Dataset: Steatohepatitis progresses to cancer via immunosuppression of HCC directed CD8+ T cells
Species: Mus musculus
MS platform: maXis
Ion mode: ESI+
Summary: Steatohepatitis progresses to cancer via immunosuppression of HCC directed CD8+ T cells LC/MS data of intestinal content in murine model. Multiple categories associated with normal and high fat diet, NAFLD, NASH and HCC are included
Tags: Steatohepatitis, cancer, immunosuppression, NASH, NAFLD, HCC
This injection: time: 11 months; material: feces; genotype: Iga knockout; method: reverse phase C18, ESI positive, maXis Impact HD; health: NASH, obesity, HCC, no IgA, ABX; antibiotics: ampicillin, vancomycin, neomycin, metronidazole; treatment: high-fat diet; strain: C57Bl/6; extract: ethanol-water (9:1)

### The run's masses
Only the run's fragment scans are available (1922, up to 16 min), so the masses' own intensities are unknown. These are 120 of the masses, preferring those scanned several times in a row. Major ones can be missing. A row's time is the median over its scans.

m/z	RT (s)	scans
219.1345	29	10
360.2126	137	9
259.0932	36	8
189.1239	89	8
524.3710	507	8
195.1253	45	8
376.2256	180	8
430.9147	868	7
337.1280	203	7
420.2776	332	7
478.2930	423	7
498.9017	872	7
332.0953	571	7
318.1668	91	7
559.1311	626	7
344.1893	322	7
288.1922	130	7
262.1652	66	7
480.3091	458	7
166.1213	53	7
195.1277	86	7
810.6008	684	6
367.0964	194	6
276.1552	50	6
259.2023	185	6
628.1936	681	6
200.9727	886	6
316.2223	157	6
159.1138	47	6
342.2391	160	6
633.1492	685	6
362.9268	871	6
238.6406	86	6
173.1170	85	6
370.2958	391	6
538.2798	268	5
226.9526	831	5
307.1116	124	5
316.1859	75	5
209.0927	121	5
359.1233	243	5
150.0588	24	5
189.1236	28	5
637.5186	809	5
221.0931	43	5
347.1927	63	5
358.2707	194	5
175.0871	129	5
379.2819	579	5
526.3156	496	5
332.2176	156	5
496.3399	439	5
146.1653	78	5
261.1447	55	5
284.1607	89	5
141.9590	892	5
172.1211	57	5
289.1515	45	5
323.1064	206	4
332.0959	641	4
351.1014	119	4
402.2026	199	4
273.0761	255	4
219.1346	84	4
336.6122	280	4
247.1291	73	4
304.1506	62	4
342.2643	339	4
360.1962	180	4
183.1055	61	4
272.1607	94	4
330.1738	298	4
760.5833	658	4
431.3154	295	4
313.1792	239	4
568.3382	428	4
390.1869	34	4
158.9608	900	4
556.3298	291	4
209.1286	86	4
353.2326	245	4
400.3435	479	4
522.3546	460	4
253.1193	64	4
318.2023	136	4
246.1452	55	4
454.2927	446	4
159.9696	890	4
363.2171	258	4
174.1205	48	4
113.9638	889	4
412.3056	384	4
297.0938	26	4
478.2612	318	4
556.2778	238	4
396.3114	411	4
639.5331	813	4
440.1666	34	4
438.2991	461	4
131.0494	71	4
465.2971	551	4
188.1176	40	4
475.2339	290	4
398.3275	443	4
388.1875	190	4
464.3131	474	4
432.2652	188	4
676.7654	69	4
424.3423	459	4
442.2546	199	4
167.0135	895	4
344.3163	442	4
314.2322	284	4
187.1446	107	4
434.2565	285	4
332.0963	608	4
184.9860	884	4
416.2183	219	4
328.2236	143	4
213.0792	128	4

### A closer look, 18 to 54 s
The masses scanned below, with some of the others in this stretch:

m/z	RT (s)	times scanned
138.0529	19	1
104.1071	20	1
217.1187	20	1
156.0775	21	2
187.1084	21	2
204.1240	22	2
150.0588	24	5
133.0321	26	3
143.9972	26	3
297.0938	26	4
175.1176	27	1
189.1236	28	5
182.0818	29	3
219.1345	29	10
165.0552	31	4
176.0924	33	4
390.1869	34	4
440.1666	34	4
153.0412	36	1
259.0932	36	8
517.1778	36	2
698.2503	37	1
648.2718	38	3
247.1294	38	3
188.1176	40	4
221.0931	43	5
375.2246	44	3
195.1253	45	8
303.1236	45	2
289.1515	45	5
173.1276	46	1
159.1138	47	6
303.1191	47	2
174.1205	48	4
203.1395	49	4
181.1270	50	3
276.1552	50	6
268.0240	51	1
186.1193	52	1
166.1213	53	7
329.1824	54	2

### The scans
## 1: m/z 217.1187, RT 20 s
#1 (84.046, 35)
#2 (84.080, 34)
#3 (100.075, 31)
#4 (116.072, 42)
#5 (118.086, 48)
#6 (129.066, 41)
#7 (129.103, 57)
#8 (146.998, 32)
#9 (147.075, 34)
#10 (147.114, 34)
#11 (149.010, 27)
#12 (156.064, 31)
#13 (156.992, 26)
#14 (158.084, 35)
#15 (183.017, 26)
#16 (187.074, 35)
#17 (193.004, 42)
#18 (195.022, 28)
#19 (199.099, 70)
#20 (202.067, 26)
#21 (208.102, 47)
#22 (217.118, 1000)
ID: Tentative composition C9H17N2O4+. Another ion of the same compound would help confirm this.

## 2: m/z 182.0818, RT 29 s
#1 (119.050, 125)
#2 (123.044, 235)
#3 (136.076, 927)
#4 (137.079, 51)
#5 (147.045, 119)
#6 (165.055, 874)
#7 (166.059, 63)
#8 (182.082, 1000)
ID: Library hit: Tyrosine; C9H11NO3; [M+H]+; NC(Cc1ccc(O)cc1)C(=O)O. Belongs to Organic acids and derivatives / Carboxylic acids and derivatives.
Assigned peaks: m/z 119.050 C8H7O+ (loss of CH5NO2); m/z 123.044 C7H7O2+ (loss of C2H5NO); m/z 136.076 C8H10NO+ (loss of CH2O2); m/z 147.045 C9H7O2+ (loss of H2O + NH3); m/z 165.055 C9H9O3+ (loss of NH3); m/z 182.082 C9H12NO3+ precursor

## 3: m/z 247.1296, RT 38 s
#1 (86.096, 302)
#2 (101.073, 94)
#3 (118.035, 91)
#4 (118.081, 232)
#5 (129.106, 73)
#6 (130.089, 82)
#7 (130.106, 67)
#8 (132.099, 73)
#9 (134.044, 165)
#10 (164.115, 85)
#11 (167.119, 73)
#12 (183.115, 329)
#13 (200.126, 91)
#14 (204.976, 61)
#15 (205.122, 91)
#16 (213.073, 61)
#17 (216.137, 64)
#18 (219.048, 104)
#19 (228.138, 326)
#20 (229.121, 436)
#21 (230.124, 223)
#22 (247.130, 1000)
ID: Composition C10H19N2O5+; not identified further. This scan alone may not settle the call.

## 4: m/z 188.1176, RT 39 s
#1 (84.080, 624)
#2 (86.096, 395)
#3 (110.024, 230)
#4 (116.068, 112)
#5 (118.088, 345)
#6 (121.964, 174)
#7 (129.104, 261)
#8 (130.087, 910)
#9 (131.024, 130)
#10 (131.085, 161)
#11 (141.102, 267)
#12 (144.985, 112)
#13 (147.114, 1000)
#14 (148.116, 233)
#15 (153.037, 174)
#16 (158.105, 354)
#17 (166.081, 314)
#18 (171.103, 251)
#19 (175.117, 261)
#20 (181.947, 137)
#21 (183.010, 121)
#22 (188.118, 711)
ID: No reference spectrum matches. No confident formula. Fragments with one fitting formula: 129.104 C6H13N2O+, 118.088 C5H12NO2+, 86.096 C5H12N+, 84.080 C5H10N+. Often a marker: 86.096 (leucine or isoleucine immonium), 84.080 (lysine or pipecolate immonium); isomers are possible.

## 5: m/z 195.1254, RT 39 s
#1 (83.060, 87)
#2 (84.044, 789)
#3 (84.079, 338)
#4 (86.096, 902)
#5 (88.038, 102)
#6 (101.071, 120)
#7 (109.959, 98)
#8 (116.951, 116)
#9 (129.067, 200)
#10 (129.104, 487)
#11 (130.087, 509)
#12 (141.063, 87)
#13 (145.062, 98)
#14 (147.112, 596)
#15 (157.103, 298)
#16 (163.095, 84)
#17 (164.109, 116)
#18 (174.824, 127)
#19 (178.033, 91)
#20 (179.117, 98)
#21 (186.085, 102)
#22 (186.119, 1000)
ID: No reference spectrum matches. No confident formula. Fragments with one fitting formula: 101.071 C4H9N2O+, 86.096 C5H12N+. Often a marker: 86.096 (leucine or isoleucine immonium); isomers are possible.

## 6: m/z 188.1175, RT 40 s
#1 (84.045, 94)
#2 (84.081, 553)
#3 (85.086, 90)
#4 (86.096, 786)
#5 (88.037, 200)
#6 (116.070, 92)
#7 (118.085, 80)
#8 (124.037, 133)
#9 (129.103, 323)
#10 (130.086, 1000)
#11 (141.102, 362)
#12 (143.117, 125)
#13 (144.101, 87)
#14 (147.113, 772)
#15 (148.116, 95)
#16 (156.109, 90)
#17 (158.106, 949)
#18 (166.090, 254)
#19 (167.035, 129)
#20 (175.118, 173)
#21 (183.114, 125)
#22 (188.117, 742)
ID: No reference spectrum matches. No confident formula. Mass differences fit CH2O to 158.106. Fragments with one fitting formula: 86.096 C5H12N+, 84.081 C5H10N+. Often a marker: 86.096 (leucine or isoleucine immonium), 84.081 (lysine or pipecolate immonium); isomers are possible.

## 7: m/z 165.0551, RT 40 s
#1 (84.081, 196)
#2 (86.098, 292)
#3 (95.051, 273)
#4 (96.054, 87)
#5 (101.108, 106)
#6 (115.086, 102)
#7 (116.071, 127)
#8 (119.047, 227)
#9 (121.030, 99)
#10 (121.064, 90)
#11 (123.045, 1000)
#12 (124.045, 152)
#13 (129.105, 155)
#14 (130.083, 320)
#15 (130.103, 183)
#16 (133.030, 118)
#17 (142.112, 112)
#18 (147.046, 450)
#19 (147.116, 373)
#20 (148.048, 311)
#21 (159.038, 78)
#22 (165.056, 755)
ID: Comes out with scan 2, and together they fit one molecule, C9H11NO3, as [M+H]+ there and [M+H-NH3]+ here. Going by this scan only: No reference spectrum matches. No confident formula. Mass differences fit C2H2O to 123.045. Fragments with one fitting formula: 116.071 C5H10NO2+, 95.051 C6H7O+, 86.098 C5H12N+. Often a marker: 86.098 (leucine or isoleucine immonium); isomers are possible.

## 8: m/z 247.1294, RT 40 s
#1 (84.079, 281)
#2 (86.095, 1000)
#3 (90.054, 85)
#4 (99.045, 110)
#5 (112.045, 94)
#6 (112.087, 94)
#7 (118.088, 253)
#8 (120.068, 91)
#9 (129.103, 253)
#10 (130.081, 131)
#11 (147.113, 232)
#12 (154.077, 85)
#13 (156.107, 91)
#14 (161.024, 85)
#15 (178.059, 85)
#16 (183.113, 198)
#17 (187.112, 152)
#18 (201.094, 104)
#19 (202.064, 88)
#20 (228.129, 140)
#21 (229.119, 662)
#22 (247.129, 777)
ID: Ion C10H19N2O5+, likely [M+H]+ of C10H18N2O5; structure open. This scan alone may not settle the call. (p = 0.72).
Assigned peaks: m/z 84.079 C5H10N+; m/z 86.095 C5H12N+; m/z 90.054 C3H8NO2+; m/z 99.045 C5H7O2+; m/z 129.103 C6H13N2O+; m/z 147.113 C6H15N2O2+; m/z 183.113 C9H15N2O2+ (loss of CH2O2 + H2O); m/z 229.119 C10H17N2O4+ (loss of H2O); m/z 247.129 C10H19N2O5+ precursor

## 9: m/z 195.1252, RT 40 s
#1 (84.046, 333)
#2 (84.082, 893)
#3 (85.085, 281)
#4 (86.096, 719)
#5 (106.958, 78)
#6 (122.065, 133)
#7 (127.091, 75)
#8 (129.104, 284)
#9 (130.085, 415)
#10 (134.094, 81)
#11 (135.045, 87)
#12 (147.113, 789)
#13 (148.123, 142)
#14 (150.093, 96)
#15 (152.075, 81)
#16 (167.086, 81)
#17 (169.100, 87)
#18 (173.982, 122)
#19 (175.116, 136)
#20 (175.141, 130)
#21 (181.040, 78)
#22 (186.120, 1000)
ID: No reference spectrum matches. No confident formula. Fragments with one fitting formula: 86.096 C5H12N+, 84.082 C5H10N+, 84.046 C4H6NO+. Often a marker: 86.096 (leucine or isoleucine immonium), 84.082 (lysine or pipecolate immonium), 84.046 (glutamate or glutamine fragment); isomers are possible.

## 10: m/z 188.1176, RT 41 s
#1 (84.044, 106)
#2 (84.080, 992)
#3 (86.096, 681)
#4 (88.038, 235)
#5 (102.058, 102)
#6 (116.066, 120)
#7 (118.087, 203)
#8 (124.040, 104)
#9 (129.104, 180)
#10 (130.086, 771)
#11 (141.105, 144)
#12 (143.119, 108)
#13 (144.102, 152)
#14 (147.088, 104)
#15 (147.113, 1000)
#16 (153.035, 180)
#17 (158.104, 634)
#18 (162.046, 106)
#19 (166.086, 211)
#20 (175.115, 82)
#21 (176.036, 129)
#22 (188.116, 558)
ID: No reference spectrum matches. No confident formula. Fragments with one fitting formula: 118.087 C5H12NO2+, 86.096 C5H12N+, 84.080 C5H10N+. Often a marker: 86.096 (leucine or isoleucine immonium), 84.080 (lysine or pipecolate immonium); isomers are possible.

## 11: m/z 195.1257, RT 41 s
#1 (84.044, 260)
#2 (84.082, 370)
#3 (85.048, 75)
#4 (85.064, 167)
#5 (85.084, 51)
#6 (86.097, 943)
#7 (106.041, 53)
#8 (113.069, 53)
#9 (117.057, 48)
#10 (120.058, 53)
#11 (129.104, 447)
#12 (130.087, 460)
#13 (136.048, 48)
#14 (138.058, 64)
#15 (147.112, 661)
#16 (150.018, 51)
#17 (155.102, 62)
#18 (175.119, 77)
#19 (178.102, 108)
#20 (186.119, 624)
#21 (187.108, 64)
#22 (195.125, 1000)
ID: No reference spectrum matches. No confident formula. Fragments with one fitting formula: 86.097 C5H12N+, 84.082 C5H10N+. Often a marker: 86.097 (leucine or isoleucine immonium), 84.082 (lysine or pipecolate immonium); isomers are possible.

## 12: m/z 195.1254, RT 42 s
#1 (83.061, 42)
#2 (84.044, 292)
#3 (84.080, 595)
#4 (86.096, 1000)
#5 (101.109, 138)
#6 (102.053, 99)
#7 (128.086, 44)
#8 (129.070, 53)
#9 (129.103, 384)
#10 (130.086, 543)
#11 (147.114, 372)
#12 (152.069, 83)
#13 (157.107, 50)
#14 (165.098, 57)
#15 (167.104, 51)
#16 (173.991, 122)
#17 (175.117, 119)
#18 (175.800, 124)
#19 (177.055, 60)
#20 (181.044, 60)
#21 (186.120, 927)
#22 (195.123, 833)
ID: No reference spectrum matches. No confident formula. Fragments with one fitting formula: 86.096 C5H12N+, 84.080 C5H10N+. Often a marker: 86.096 (leucine or isoleucine immonium), 84.080 (lysine or pipecolate immonium); isomers are possible.

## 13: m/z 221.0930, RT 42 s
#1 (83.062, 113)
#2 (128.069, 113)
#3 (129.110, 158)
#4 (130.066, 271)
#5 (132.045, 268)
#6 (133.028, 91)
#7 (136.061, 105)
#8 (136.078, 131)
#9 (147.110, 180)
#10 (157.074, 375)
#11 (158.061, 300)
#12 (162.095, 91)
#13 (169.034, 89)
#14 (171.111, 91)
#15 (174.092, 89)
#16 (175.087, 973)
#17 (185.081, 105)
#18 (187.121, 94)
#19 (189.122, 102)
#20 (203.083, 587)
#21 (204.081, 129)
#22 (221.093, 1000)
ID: Tentative composition C11H13N2O3+. (p = 0.61).
Assigned peaks: m/z 128.069 C6H10NO2+ (loss of C5H3NO); m/z 130.066 C9H8N+ (loss of C2H5NO3); m/z 132.045 C8H6NO+ (loss of C3H7NO2); m/z 133.028 C8H5O2+ (loss of C3H8N2O); m/z 158.061 C10H8NO+ (loss of CH5NO2); m/z 175.087 C10H11N2O+ (loss of CH2O2); m/z 203.083 C11H11N2O2+ (loss of H2O); m/z 221.093 C11H13N2O3+ precursor
Candidates for C11H12N2O3 [M+H]+, with the chance of each: 0.14 Oxindolylalanine, NC(CC1C(=O)Nc2ccccc21)C(=O)O; 0.86 not listed

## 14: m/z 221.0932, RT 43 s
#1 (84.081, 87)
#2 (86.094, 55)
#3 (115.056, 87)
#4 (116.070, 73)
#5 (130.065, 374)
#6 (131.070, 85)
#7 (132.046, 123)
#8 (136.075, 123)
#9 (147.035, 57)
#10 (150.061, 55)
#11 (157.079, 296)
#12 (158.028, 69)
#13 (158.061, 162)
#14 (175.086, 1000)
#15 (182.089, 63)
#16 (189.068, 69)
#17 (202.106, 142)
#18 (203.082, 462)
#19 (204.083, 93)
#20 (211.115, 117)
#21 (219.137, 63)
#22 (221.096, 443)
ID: Ion C11H13N2O3+, likely [M+H]+ of C11H12N2O3; structure open. (p = 0.82).
Assigned peaks: m/z 84.081 C5H10N+; m/z 116.070 C5H10NO2+; m/z 130.065 C9H8N+ (loss of C2H5NO3); m/z 132.046 C8H6NO+ (loss of C3H7NO2); m/z 136.075 C8H10NO+ (loss of C3H3NO2); m/z 158.061 C10H8NO+ (loss of CH5NO2); m/z 175.086 C10H11N2O+ (loss of CH2O2); m/z 203.082 C11H11N2O2+ (loss of H2O)

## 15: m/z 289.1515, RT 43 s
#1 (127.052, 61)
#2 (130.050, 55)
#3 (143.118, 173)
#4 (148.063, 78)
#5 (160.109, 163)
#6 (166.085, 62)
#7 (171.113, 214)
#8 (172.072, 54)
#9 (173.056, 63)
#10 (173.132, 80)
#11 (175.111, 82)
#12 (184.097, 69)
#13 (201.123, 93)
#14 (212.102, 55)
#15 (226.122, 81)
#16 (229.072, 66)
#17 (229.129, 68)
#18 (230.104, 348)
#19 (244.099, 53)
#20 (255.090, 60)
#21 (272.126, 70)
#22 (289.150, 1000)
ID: Ion C11H21N4O5+, likely [M+H]+ of C11H20N4O5; structure open. (p = 0.91). Class: Carboxylic acids and derivatives. This scan alone may not settle the call.
Assigned peaks: m/z 130.050 C5H8NO3+; m/z 143.118 C7H15N2O+; m/z 171.113 C8H15N2O2+; m/z 172.072 C6H10N3O3+; m/z 173.056 C6H9N2O4+; m/z 184.097 C9H14NO3+; m/z 201.123 C9H17N2O3+ (loss of C2H4N2O2); m/z 212.102 C9H14N3O3+ (loss of C2H7NO2); m/z 229.129 C9H17N4O3+ (loss of C2H4O2); m/z 230.104 C10H16NO5+ (loss of CH5N3); m/z 272.126 C11H18N3O5+ (loss of NH3); m/z 289.150 C11H21N4O5+ precursor

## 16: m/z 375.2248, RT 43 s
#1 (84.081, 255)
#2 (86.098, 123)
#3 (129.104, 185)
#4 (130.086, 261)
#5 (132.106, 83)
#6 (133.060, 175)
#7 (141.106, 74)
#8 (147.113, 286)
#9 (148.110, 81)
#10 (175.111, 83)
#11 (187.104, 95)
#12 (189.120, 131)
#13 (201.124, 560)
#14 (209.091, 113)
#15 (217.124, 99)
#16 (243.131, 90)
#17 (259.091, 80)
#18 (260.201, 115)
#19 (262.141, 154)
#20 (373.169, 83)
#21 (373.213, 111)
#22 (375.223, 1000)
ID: Tentative composition C16H31N4O6+. This scan alone may not settle the call. (p = 0.68).
Assigned peaks: m/z 84.081 C5H10N+; m/z 86.098 C5H12N+; m/z 129.104 C6H13N2O+; m/z 130.086 C6H12NO2+; m/z 133.060 C4H9N2O3+; m/z 147.113 C6H15N2O2+; m/z 148.110 C10H14N+; m/z 175.111 C12H15O+; m/z 201.124 C9H17N2O3+; m/z 217.124 C14H17O2+; m/z 243.131 C6H19N4O6+; m/z 259.091 C10H15N2O6+; m/z 262.141 C10H20N3O5+; m/z 375.223 C16H31N4O6+ precursor
Candidates for C16H30N4O6 [M+H]+, with the chance of each: 0.13 aspartylisoleucyllysine, CCC(C)C(NC(=O)C(N)CC(=O)O)C(=O)NC(CCCCN)C(=O)O; 0.05 aspartylleucyllysine, CC(C)CC(NC(=O)C(N)CC(=O)O)C(=O)NC(CCCCN)C(=O)O; 0.82 not listed

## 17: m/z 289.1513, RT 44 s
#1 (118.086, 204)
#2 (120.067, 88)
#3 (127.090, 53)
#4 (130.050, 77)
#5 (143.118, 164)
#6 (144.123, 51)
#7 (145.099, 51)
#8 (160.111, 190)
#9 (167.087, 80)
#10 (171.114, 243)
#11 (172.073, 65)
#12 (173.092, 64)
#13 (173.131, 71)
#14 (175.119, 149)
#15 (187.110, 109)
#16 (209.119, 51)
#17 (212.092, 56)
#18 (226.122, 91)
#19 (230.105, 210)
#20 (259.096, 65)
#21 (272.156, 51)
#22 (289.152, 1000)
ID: Ion C11H21N4O5+, likely [M+H]+ of C11H20N4O5; structure open. (p = 0.91). Class: Carboxylic acids and derivatives. This scan alone may not settle the call.
Assigned peaks: m/z 118.086 C5H12NO2+; m/z 120.067 C4H10NO3+; m/z 130.050 C5H8NO3+; m/z 143.118 C7H15N2O+; m/z 171.114 C8H15N2O2+; m/z 173.092 C7H13N2O3+; m/z 175.119 C6H15N4O2+; m/z 212.092 C10H14NO4+ (loss of CH7N3O); m/z 289.152 C11H21N4O5+ precursor

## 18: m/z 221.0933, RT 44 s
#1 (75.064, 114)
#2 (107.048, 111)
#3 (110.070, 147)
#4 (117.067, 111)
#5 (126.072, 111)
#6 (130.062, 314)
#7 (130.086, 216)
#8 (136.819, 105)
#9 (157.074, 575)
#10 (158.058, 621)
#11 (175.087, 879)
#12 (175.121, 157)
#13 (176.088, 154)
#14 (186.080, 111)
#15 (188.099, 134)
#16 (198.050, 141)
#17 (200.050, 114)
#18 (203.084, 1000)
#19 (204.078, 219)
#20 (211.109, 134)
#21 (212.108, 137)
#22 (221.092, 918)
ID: Composition C11H13N2O3+; not identified further. This scan alone may not settle the call.

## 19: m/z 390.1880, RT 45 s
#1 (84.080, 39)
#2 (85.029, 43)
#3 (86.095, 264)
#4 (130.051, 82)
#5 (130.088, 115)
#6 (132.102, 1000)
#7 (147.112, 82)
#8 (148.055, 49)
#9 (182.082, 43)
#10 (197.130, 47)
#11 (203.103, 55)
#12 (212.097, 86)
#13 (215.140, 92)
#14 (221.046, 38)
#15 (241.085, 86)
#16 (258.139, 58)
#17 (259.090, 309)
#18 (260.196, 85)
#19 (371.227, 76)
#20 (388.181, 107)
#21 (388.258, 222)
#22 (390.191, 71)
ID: Ion C16H28N3O8+, likely [M+H]+ of C16H27N3O8; structure open. This scan alone may not settle the call. (p = 0.83).
Assigned peaks: m/z 85.029 C4H5O2+; m/z 86.095 C5H12N+; m/z 130.051 C5H8NO3+; m/z 130.088 C6H12NO2+; m/z 132.102 C6H14NO2+; m/z 147.112 C6H15N2O2+; m/z 182.082 C9H12NO3+; m/z 203.103 C8H15N2O4+; m/z 215.140 C10H19N2O3+; m/z 241.085 C15H13O3+; m/z 259.090 C10H15N2O6+; m/z 260.196 C12H26N3O3+; m/z 390.191 C16H28N3O8+ precursor
Candidates for C16H27N3O8 [M+H]+, with the chance of each: 0.25 Glu-Glu-Ile, CCC(C)C(NC(=O)C(CCC(=O)O)NC(=O)C(N)CCC(=O)O)C(=O)O; 0.08 Glu-Glu-Leu, CC(C)CC(NC(=O)C(CCC(=O)O)NC(=O)C(N)CCC(=O)O)C(=O)O; 0.03 Glu-Ile-Glu, CCC(C)C(NC(=O)C(N)CCC(=O)O)C(=O)NC(CCC(=O)O)C(=O)O; 0.64 not listed

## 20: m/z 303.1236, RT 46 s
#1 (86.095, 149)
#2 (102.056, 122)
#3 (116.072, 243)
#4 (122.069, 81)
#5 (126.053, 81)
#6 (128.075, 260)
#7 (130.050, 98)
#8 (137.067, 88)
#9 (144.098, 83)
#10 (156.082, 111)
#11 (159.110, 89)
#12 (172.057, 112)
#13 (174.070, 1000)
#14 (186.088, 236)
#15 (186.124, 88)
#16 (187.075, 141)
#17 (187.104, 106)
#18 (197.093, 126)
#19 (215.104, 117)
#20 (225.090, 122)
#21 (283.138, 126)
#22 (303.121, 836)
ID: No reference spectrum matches. No confident formula. Fragments with one fitting formula: 116.072 C5H10NO2+, 102.056 C4H8NO2+, 86.095 C5H12N+.

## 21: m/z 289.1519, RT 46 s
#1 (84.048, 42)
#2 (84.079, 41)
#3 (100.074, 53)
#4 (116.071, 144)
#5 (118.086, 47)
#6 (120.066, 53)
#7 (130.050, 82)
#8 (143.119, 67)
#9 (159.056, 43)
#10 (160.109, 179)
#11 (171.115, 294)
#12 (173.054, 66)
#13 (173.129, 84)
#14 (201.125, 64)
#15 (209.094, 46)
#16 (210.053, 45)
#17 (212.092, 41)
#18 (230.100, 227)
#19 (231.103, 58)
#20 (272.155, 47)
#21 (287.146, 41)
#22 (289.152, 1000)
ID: Ion C11H21N4O5+, likely [M+H]+ of C11H20N4O5; structure open. (p = 0.91). Class: Carboxylic acids and derivatives. This scan alone may not settle the call.
Assigned peaks: m/z 84.079 C5H10N+; m/z 116.071 C5H10NO2+; m/z 118.086 C5H12NO2+; m/z 120.066 C4H10NO3+; m/z 130.050 C5H8NO3+; m/z 143.119 C7H15N2O+; m/z 159.056 C9H7N2O+; m/z 160.109 C6H14N3O2+; m/z 173.054 C6H9N2O4+; m/z 173.129 C8H17N2O2+; m/z 201.125 C9H17N2O3+ (loss of C2H4N2O2); m/z 209.094 C10H13N2O3+; m/z 212.092 C10H14NO4+ (loss of CH7N3O); m/z 289.152 C11H21N4O5+ precursor

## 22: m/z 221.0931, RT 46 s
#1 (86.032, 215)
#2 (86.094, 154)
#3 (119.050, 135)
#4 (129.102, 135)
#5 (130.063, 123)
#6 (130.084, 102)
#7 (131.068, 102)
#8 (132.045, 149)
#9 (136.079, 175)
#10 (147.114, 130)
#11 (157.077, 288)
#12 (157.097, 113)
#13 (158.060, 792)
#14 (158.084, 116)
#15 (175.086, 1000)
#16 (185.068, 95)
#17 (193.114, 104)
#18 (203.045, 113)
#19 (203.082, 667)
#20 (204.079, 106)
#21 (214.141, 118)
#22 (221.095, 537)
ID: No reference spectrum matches. Formula candidates: C11H13N2O3+, score 0.88. If right, neutral C11H12N2O3, [M+H]+. If C11H13N2O3+: assigned product ions: 203.082 C11H11N2O2+, 175.086 C10H11N2O+, 158.060 C10H8NO+, 157.077 C10H9N2+, 132.045 C8H6NO+, 119.050 C8H7O+. Mass differences fit H2O to 203.082, CH2O2 + H2O to 157.077.

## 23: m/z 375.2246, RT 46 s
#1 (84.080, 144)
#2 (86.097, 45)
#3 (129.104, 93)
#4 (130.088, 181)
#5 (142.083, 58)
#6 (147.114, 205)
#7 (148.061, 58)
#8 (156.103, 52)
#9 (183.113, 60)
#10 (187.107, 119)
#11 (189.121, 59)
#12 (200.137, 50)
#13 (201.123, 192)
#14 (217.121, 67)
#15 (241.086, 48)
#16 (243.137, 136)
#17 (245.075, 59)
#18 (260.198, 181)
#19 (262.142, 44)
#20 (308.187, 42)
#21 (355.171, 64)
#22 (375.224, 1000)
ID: Tentative composition C16H31N4O6+. This scan alone may not settle the call. (p = 0.66).
Assigned peaks: m/z 84.080 C5H10N+; m/z 86.097 C5H12N+; m/z 130.088 C6H12NO2+; m/z 147.114 C6H15N2O2+; m/z 148.061 C5H10NO4+; m/z 156.103 C8H14NO2+; m/z 183.113 C9H15N2O2+; m/z 187.107 C8H15N2O3+; m/z 200.137 C9H18N3O2+; m/z 201.123 C9H17N2O3+; m/z 217.121 C14H17O2+; m/z 245.075 C9H13N2O6+; m/z 260.198 C12H26N3O3+; m/z 375.224 C16H31N4O6+ precursor
Candidates for C16H30N4O6 [M+H]+, with the chance of each: 0.13 aspartylisoleucyllysine, CCC(C)C(NC(=O)C(N)CC(=O)O)C(=O)NC(CCCCN)C(=O)O; 0.05 aspartylleucyllysine, CC(C)CC(NC(=O)C(N)CC(=O)O)C(=O)NC(CCCCN)C(=O)O; 0.82 not listed

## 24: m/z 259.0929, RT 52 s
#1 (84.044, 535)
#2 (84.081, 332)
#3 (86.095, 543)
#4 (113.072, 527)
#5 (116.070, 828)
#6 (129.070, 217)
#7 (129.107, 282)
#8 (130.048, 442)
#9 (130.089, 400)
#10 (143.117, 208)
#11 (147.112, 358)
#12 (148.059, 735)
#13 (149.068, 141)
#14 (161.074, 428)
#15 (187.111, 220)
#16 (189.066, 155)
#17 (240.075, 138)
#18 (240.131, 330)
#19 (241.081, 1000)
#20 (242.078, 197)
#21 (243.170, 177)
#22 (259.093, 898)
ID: Tentative composition C10H15N2O6+. (p = 0.77). Class: Carboxylic acids and derivatives.
Assigned peaks: m/z 84.044 C4H6NO+; m/z 84.081 C5H10N+; m/z 86.095 C5H12N+; m/z 113.072 C5H9N2O+; m/z 116.070 C5H10NO2+; m/z 130.048 C5H8NO3+; m/z 143.117 C7H15N2O+; m/z 148.059 C5H10NO4+; m/z 241.081 C10H13N2O5+ (loss of H2O); m/z 259.093 C10H15N2O6+ precursor

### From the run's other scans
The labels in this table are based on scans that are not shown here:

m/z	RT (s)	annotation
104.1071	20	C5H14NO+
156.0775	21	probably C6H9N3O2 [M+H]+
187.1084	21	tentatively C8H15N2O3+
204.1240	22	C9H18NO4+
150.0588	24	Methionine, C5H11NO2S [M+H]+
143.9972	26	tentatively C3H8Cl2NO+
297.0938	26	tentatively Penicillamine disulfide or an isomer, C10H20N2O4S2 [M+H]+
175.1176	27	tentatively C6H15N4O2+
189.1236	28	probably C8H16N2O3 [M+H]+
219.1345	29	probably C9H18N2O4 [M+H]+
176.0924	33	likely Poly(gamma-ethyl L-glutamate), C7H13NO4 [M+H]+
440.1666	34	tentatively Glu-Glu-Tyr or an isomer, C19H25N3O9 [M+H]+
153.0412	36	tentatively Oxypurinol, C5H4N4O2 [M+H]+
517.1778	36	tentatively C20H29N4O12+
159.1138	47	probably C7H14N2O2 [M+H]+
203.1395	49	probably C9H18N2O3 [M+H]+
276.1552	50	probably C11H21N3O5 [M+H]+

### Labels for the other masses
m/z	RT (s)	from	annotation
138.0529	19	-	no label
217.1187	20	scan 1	tentatively C9H17N2O4+
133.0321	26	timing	probably [M+H-NH3]+ of the molecule that gives 150.0588 (Methionine)
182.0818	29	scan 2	putatively Tyrosine, C9H11NO3 [M+H]+
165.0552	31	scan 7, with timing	probably [M+H-NH3]+ of the molecule that gives 182.0818 (putatively Tyrosine)
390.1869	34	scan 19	probably C16H27N3O8 [M+H]+
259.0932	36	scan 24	tentatively C10H15N2O6+
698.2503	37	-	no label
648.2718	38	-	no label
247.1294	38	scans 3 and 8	probably C10H18N2O5 [M+H]+
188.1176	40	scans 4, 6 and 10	no label
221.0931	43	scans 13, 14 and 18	probably C11H12N2O3 [M+H]+
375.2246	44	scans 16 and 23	tentatively C16H31N4O6+
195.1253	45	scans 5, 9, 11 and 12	no label
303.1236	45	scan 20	no label
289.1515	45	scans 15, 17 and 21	probably C11H20N4O5 [M+H]+
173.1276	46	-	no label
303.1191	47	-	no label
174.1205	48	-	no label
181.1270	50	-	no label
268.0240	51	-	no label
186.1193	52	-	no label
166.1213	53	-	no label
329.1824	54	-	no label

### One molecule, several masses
- At 24 s, 2 masses probably come from one molecule, Methionine (C5H11NO2S): 150.0588 [M+H]+ and 133.0321 [M+H-NH3]+.
- At 29 s, 2 masses probably come from one molecule, putatively Tyrosine (C9H11NO3): 182.0818 [M+H]+ and 165.0552 [M+H-NH3]+.